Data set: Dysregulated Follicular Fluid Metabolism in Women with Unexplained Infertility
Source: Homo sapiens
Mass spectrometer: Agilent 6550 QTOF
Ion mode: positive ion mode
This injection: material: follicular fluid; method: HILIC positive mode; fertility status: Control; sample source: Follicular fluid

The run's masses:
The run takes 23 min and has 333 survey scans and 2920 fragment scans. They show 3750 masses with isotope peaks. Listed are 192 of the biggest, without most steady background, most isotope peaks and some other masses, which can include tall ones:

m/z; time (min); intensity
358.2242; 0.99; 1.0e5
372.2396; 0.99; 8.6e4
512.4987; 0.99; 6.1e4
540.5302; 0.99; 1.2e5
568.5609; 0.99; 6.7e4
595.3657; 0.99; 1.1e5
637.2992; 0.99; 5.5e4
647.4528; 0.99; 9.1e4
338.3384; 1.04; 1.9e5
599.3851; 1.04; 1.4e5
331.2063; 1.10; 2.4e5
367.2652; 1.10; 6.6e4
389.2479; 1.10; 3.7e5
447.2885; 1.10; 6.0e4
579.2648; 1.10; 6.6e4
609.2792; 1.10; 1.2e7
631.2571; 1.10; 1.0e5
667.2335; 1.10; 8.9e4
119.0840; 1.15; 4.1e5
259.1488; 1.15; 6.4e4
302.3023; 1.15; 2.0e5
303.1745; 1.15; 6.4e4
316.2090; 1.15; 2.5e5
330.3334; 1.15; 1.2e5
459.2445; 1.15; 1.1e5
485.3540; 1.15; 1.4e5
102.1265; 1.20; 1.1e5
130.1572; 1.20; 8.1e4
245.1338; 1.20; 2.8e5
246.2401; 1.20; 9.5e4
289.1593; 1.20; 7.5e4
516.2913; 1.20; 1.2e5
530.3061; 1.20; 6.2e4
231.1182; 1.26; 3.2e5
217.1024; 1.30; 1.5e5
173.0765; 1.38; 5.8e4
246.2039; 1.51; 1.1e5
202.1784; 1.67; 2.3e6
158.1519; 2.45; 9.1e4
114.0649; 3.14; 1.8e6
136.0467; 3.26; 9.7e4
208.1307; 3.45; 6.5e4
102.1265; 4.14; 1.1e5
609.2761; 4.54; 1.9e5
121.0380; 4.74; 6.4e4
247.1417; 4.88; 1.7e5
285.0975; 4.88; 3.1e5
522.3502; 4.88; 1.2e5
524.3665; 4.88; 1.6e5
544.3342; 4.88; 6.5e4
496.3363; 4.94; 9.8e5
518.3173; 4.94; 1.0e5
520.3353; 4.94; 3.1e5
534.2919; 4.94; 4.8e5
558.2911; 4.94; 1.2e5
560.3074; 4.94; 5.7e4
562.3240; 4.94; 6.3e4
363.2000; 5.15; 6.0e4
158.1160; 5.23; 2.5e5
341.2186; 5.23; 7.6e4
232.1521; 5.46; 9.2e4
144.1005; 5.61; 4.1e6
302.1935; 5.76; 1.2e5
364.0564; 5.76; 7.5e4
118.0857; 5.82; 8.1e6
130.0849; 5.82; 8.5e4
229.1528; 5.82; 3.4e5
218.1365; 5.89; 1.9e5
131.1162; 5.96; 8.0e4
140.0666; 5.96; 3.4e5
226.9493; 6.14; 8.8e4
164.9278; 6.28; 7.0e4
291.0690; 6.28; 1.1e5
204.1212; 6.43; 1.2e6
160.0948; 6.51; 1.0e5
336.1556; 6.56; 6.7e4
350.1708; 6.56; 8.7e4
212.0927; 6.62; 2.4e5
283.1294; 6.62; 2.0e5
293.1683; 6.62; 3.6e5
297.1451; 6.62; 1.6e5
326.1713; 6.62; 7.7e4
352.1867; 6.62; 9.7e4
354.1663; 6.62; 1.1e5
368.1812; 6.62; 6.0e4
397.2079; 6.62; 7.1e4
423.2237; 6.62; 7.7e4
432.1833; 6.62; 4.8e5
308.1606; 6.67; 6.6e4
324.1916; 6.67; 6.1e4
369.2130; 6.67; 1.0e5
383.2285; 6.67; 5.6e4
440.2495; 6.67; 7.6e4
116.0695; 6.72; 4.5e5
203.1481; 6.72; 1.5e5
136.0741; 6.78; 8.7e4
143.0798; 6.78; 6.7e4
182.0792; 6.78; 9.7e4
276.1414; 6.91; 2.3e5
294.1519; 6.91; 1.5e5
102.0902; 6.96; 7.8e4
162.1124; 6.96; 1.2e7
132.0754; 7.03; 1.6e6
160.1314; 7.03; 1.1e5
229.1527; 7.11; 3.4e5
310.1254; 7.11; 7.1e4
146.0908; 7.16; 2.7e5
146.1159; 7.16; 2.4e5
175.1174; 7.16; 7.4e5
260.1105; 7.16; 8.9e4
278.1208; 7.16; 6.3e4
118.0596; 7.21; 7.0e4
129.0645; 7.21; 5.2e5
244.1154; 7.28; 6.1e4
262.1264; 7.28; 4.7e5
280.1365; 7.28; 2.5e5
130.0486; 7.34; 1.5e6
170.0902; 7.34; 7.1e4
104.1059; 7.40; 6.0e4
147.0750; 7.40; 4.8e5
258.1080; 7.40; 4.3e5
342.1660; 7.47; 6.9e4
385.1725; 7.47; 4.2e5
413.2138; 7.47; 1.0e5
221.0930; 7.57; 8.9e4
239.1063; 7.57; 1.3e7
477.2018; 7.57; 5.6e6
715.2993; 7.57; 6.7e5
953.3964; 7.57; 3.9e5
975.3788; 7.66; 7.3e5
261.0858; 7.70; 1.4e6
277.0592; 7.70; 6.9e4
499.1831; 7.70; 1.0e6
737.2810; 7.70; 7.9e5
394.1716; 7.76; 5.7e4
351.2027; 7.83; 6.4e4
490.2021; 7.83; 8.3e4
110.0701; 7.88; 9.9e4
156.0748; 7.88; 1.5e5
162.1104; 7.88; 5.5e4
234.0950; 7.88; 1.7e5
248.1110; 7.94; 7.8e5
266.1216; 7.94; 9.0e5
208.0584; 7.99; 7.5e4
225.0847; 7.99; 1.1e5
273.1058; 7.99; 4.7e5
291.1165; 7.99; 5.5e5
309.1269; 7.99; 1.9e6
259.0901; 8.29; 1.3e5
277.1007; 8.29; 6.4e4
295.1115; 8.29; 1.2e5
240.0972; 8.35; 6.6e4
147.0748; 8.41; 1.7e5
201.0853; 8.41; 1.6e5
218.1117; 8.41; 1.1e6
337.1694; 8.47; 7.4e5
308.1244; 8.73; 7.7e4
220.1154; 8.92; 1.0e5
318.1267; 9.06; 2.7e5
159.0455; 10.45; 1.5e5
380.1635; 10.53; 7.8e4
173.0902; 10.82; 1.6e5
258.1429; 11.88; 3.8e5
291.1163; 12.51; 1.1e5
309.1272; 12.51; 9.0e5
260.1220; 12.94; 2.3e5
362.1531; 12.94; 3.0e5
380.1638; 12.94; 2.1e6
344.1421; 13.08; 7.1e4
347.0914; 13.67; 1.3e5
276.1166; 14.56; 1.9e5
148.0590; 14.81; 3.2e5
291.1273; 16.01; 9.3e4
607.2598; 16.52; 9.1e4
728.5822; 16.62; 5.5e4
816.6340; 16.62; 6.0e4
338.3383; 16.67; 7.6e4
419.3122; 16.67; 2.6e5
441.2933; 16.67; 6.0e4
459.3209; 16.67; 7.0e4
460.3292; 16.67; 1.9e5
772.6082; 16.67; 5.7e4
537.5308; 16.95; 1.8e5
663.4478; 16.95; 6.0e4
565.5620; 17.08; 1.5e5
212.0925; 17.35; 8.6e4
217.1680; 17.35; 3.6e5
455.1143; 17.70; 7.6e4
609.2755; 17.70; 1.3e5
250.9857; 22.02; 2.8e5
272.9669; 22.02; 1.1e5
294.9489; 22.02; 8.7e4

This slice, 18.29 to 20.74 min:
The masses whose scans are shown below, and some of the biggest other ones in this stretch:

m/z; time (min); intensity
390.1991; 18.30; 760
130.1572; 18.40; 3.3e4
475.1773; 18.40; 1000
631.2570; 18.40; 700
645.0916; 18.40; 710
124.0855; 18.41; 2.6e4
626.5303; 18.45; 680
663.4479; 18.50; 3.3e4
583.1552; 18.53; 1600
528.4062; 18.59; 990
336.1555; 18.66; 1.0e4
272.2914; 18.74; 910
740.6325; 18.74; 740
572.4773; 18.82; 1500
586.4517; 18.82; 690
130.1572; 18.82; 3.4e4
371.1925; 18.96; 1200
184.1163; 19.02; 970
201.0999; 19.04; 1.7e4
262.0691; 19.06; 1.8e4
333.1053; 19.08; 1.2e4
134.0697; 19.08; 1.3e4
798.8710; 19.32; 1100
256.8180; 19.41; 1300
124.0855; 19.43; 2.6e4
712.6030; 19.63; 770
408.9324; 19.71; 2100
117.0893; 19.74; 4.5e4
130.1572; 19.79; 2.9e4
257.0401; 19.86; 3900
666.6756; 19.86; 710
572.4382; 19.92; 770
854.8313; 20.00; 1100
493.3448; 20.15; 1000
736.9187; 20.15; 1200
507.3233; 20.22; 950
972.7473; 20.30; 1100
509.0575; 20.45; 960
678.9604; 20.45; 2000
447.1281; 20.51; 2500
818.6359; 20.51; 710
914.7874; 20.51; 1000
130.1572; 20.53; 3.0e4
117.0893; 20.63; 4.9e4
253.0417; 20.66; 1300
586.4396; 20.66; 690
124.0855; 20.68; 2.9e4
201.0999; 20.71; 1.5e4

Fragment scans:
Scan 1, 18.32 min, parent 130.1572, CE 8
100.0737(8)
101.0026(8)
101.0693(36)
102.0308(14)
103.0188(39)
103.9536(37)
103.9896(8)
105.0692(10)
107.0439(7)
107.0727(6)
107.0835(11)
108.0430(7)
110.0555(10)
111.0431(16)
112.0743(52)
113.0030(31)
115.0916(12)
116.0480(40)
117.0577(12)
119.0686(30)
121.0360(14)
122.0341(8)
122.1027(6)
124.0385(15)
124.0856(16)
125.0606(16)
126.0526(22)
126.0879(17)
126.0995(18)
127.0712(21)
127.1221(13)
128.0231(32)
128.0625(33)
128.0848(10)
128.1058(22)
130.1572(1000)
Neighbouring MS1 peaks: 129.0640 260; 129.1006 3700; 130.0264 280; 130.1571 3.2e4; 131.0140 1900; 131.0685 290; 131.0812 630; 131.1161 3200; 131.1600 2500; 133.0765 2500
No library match. No confident formula.

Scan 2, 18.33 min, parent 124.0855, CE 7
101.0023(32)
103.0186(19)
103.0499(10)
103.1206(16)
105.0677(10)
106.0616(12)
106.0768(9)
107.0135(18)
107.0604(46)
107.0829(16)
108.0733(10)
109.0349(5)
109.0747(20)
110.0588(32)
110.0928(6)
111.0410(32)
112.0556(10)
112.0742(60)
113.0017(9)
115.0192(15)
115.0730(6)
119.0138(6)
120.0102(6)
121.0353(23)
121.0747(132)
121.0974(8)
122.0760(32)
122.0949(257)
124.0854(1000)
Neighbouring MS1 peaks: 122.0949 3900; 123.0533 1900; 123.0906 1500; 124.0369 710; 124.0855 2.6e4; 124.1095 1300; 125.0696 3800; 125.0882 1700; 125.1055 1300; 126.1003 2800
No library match. No confident formula. Low-mass fragments fit 109.0747 C6H9N2+.

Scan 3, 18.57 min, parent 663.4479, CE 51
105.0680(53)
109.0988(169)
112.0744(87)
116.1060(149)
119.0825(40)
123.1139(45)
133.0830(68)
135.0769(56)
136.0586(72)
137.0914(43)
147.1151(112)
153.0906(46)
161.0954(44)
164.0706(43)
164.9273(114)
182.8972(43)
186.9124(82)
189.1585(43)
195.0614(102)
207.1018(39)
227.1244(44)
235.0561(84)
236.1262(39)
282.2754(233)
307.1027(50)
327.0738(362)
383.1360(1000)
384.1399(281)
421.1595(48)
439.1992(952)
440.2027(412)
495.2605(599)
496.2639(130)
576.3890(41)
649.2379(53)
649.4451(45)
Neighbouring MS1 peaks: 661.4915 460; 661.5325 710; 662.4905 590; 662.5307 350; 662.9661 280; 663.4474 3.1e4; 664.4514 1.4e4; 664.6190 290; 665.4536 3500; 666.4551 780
Tentatively Tris(2,4-di-tert-butylphenyl)phosphate, CC(C)(C)c1ccc(OP(=O)(Oc2ccc(C(C)(C)C)cc2C(C)(C)C)Oc2ccc(C(C)(C)C)cc2C(C)(C)C)c(C(C)(C)C)c1 or a related isomer (C42H63O4P, [M+H]+). Estimated probability 0.70.
Candidates for C42H63O4P [M+H]+, with the chance of each:
- Tris(2,4-di-tert-butylphenyl)phosphate, CC(C)(C)c1ccc(OP(=O)(Oc2ccc(C(C)(C)C)cc2C(C)(C)C)Oc2ccc(C(C)(C)C)cc2C(C)(C)C)c(C(C)(C)C)c1 (0.39)
- other (0.61)
Peak assignments:
- m/z 147.1151 C11H15+
- m/z 161.0954 C11H13O+
- m/z 327.0738 C18H16O4P+
- m/z 383.1360 C22H24O4P+
- m/z 439.1992 C26H32O4P+
- m/z 495.2605 C30H40O4P+

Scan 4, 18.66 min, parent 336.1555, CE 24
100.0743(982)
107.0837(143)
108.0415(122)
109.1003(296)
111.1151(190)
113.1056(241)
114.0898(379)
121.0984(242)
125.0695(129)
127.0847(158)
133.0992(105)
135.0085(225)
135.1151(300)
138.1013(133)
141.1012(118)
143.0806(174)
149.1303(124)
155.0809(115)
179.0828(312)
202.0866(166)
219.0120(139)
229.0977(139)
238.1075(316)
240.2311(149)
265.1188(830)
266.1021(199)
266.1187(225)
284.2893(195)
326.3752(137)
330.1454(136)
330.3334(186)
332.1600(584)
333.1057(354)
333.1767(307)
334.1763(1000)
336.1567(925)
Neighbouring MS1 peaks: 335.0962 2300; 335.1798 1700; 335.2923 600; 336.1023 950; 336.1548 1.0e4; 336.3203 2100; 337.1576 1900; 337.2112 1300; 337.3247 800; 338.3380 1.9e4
Likely metal adduct ion. Estimated probability 0.50.

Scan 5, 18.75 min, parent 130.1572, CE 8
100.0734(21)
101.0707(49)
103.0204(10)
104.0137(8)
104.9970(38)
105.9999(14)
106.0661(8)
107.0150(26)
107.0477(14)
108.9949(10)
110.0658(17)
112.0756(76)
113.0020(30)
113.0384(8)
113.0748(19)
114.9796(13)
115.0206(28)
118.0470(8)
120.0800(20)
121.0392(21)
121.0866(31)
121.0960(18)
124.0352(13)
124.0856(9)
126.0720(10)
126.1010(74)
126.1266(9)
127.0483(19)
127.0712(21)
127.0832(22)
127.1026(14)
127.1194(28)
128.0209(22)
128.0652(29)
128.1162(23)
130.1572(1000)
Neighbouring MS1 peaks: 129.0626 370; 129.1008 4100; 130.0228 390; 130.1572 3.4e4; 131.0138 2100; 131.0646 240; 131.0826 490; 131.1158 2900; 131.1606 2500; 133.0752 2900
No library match. No confident formula.

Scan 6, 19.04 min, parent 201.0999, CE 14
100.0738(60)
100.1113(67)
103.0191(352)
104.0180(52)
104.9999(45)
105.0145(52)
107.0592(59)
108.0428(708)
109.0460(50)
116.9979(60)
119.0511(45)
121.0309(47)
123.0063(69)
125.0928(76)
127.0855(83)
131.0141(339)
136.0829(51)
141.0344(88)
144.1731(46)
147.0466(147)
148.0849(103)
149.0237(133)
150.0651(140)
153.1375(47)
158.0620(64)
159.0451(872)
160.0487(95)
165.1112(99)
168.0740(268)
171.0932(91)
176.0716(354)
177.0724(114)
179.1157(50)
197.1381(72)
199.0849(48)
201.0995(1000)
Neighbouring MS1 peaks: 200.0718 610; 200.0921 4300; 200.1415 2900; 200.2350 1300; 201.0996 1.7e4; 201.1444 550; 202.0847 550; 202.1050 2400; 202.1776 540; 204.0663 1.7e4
Best ion formula, uncertain: C12H13N2O+. The call may need more than this one scan.

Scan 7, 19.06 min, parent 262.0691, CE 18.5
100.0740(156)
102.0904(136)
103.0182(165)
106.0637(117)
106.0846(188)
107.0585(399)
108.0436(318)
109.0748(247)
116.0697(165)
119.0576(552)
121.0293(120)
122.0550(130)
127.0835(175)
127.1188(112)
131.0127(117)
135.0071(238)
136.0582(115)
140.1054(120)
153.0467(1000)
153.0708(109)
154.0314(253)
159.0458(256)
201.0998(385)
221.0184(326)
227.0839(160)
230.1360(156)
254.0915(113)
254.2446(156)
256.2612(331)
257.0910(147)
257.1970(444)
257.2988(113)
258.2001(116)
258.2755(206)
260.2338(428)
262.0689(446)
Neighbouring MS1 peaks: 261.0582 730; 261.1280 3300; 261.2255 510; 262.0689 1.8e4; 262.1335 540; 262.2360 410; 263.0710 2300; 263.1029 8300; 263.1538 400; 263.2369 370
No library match. No confident formula. Low-mass fragments fit 116.0697 C5H10NO2+, 109.0748 C6H9N2+, 106.0846 C4H12NO2+, 106.0637 C7H8N+.

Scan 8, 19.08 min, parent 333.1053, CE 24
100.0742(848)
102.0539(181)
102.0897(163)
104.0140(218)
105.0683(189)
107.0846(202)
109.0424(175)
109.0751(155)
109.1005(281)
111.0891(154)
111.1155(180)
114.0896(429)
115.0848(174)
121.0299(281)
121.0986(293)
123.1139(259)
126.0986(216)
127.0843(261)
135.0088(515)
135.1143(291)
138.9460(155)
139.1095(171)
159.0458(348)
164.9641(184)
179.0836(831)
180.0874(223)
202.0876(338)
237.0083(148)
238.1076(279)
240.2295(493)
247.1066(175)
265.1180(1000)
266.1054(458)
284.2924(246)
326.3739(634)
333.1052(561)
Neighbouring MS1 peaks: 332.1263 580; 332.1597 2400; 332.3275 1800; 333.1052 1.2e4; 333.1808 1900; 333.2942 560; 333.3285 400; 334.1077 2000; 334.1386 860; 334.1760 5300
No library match. No confident formula. Precursor loses C3H2O3 to 247.1066. Low-mass fragments fit 115.0848 C5H11N2O+, 111.1155 C8H15+, 109.1005 C8H13+, 109.0751 C6H9N2+, 107.0846 C8H11+, 105.0683 C8H9+, 102.0539 C4H8NO2+.

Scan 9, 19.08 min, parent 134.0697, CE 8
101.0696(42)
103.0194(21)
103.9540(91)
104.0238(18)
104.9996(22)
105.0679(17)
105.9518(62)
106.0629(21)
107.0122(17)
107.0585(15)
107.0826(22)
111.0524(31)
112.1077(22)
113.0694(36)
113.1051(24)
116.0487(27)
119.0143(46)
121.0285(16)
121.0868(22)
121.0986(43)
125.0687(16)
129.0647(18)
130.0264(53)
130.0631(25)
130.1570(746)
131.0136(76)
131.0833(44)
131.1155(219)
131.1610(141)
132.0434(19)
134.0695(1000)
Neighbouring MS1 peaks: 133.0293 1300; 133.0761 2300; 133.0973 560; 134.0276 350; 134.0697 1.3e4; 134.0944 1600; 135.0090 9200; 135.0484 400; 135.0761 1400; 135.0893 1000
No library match. No confident formula.

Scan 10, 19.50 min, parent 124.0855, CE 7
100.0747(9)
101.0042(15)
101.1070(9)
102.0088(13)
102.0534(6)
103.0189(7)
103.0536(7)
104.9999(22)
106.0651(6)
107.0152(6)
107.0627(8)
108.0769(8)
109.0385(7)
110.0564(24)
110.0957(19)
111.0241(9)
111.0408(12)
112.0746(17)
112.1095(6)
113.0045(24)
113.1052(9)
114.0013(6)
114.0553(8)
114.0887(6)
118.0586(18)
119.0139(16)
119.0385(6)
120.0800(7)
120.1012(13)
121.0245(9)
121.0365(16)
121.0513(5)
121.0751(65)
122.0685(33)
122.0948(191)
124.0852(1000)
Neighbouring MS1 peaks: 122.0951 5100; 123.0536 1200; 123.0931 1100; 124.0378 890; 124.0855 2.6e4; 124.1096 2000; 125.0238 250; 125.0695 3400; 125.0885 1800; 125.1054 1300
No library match. No confident formula.

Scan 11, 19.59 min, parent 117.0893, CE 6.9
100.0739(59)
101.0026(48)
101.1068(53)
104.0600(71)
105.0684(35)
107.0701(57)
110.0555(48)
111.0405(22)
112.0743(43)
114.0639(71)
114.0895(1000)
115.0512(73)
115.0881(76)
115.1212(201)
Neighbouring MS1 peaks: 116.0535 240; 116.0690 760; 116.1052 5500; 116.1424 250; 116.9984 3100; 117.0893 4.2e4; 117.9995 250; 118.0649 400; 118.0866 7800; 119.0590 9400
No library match. No confident formula.

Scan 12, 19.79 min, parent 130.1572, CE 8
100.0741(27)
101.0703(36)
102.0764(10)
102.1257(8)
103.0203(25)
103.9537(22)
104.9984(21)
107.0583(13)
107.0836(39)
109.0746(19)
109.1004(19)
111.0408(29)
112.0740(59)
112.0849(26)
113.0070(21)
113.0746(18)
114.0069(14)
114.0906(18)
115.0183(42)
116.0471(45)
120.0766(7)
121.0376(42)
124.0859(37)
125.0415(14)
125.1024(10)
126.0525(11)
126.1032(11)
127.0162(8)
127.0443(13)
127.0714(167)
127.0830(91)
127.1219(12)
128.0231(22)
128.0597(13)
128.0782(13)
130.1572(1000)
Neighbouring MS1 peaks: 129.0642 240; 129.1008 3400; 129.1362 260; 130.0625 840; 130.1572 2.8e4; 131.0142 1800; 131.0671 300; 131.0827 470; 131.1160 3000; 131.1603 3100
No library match. No confident formula.

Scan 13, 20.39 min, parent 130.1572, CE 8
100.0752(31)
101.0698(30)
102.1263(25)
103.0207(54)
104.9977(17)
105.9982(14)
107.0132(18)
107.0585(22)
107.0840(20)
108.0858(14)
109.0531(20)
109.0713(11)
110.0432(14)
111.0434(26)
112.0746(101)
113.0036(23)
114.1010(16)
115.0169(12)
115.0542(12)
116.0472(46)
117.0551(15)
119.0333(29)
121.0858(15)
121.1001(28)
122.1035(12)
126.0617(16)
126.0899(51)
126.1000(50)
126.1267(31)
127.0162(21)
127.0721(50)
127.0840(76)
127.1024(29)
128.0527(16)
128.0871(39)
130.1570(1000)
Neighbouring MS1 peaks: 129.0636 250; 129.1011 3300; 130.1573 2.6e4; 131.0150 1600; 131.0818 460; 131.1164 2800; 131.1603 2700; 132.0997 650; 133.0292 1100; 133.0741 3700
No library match. No confident formula. Precursor loses C2H4 to 102.1263. Low-mass fragments fit 102.1263 C6H16N+.

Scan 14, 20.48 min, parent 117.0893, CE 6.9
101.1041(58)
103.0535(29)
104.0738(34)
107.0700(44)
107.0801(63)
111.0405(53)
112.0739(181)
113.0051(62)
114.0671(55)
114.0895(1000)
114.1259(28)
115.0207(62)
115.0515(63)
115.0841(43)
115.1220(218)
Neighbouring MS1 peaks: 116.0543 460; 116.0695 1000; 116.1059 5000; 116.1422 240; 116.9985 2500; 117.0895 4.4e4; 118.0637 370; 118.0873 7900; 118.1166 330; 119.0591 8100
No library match. No confident formula.

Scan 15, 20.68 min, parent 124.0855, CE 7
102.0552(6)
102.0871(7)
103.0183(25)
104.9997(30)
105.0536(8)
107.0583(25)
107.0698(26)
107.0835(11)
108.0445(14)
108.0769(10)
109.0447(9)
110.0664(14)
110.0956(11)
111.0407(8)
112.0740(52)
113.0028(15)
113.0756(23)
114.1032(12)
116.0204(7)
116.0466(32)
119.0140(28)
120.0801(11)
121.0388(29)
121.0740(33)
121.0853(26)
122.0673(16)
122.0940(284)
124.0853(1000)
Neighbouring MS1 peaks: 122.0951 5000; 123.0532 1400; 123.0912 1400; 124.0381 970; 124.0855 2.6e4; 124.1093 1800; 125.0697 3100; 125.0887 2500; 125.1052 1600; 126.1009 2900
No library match. No confident formula.

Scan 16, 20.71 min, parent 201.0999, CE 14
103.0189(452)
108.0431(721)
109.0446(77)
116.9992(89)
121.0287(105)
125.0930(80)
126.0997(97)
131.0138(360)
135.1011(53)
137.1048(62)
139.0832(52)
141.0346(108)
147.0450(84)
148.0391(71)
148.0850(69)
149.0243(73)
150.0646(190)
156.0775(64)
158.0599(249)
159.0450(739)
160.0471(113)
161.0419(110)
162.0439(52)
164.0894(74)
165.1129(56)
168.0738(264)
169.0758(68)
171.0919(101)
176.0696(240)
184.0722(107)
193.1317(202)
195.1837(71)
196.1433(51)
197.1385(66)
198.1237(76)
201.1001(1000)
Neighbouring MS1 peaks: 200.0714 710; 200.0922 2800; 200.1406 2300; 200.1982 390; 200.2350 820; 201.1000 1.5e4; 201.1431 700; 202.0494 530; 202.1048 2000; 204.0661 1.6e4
Best ion formula, uncertain: C12H13N2O+. The call may need more than this one scan.

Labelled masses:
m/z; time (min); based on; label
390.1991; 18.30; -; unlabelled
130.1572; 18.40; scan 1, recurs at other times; unlabelled (perhaps background, or a peak's tail)
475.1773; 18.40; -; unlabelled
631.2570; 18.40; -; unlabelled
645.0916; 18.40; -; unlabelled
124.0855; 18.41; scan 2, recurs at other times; unlabelled (perhaps background, or a peak's tail)
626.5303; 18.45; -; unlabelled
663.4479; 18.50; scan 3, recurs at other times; tentatively Tris(2,4-di-tert-butylphenyl)phosphate or an isomer, C42H63O4P [M+H]+, usually a lab contaminant (perhaps background, or a peak's tail)
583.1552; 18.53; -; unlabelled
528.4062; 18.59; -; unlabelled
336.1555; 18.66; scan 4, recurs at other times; probably a metal adduct ion (perhaps background, or a peak's tail)
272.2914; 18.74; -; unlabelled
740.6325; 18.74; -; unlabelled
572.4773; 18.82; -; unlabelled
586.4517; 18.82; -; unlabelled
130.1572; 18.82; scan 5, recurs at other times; unlabelled (perhaps background, or a peak's tail)
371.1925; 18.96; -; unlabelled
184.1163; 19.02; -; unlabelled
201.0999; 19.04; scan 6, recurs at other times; tentatively C12H13N2O+ (perhaps background, or a peak's tail)
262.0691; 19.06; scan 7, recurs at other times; unlabelled (perhaps background, or a peak's tail)
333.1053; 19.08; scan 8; unlabelled
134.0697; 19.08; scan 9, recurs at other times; unlabelled (perhaps background, or a peak's tail)
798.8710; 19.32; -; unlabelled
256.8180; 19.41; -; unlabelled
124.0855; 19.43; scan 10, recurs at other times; unlabelled (perhaps background, or a peak's tail)
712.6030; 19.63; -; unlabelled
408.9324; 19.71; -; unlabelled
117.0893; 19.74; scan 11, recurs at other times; unlabelled (perhaps background, or a peak's tail)
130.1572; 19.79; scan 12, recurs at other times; unlabelled (perhaps background, or a peak's tail)
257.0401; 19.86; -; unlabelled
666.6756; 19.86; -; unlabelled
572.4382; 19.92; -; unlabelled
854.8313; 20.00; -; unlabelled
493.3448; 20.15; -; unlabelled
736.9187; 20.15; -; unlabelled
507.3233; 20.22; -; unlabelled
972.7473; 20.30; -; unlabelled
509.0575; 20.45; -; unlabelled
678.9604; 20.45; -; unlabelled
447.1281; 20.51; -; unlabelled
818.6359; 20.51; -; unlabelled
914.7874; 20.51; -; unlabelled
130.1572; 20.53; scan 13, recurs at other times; unlabelled (perhaps background, or a peak's tail)
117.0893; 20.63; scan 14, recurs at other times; unlabelled (perhaps background, or a peak's tail)
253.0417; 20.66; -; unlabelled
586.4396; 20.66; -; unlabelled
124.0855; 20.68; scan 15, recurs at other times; unlabelled (perhaps background, or a peak's tail)
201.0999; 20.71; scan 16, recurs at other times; tentatively C12H13N2O+ (perhaps background, or a peak's tail)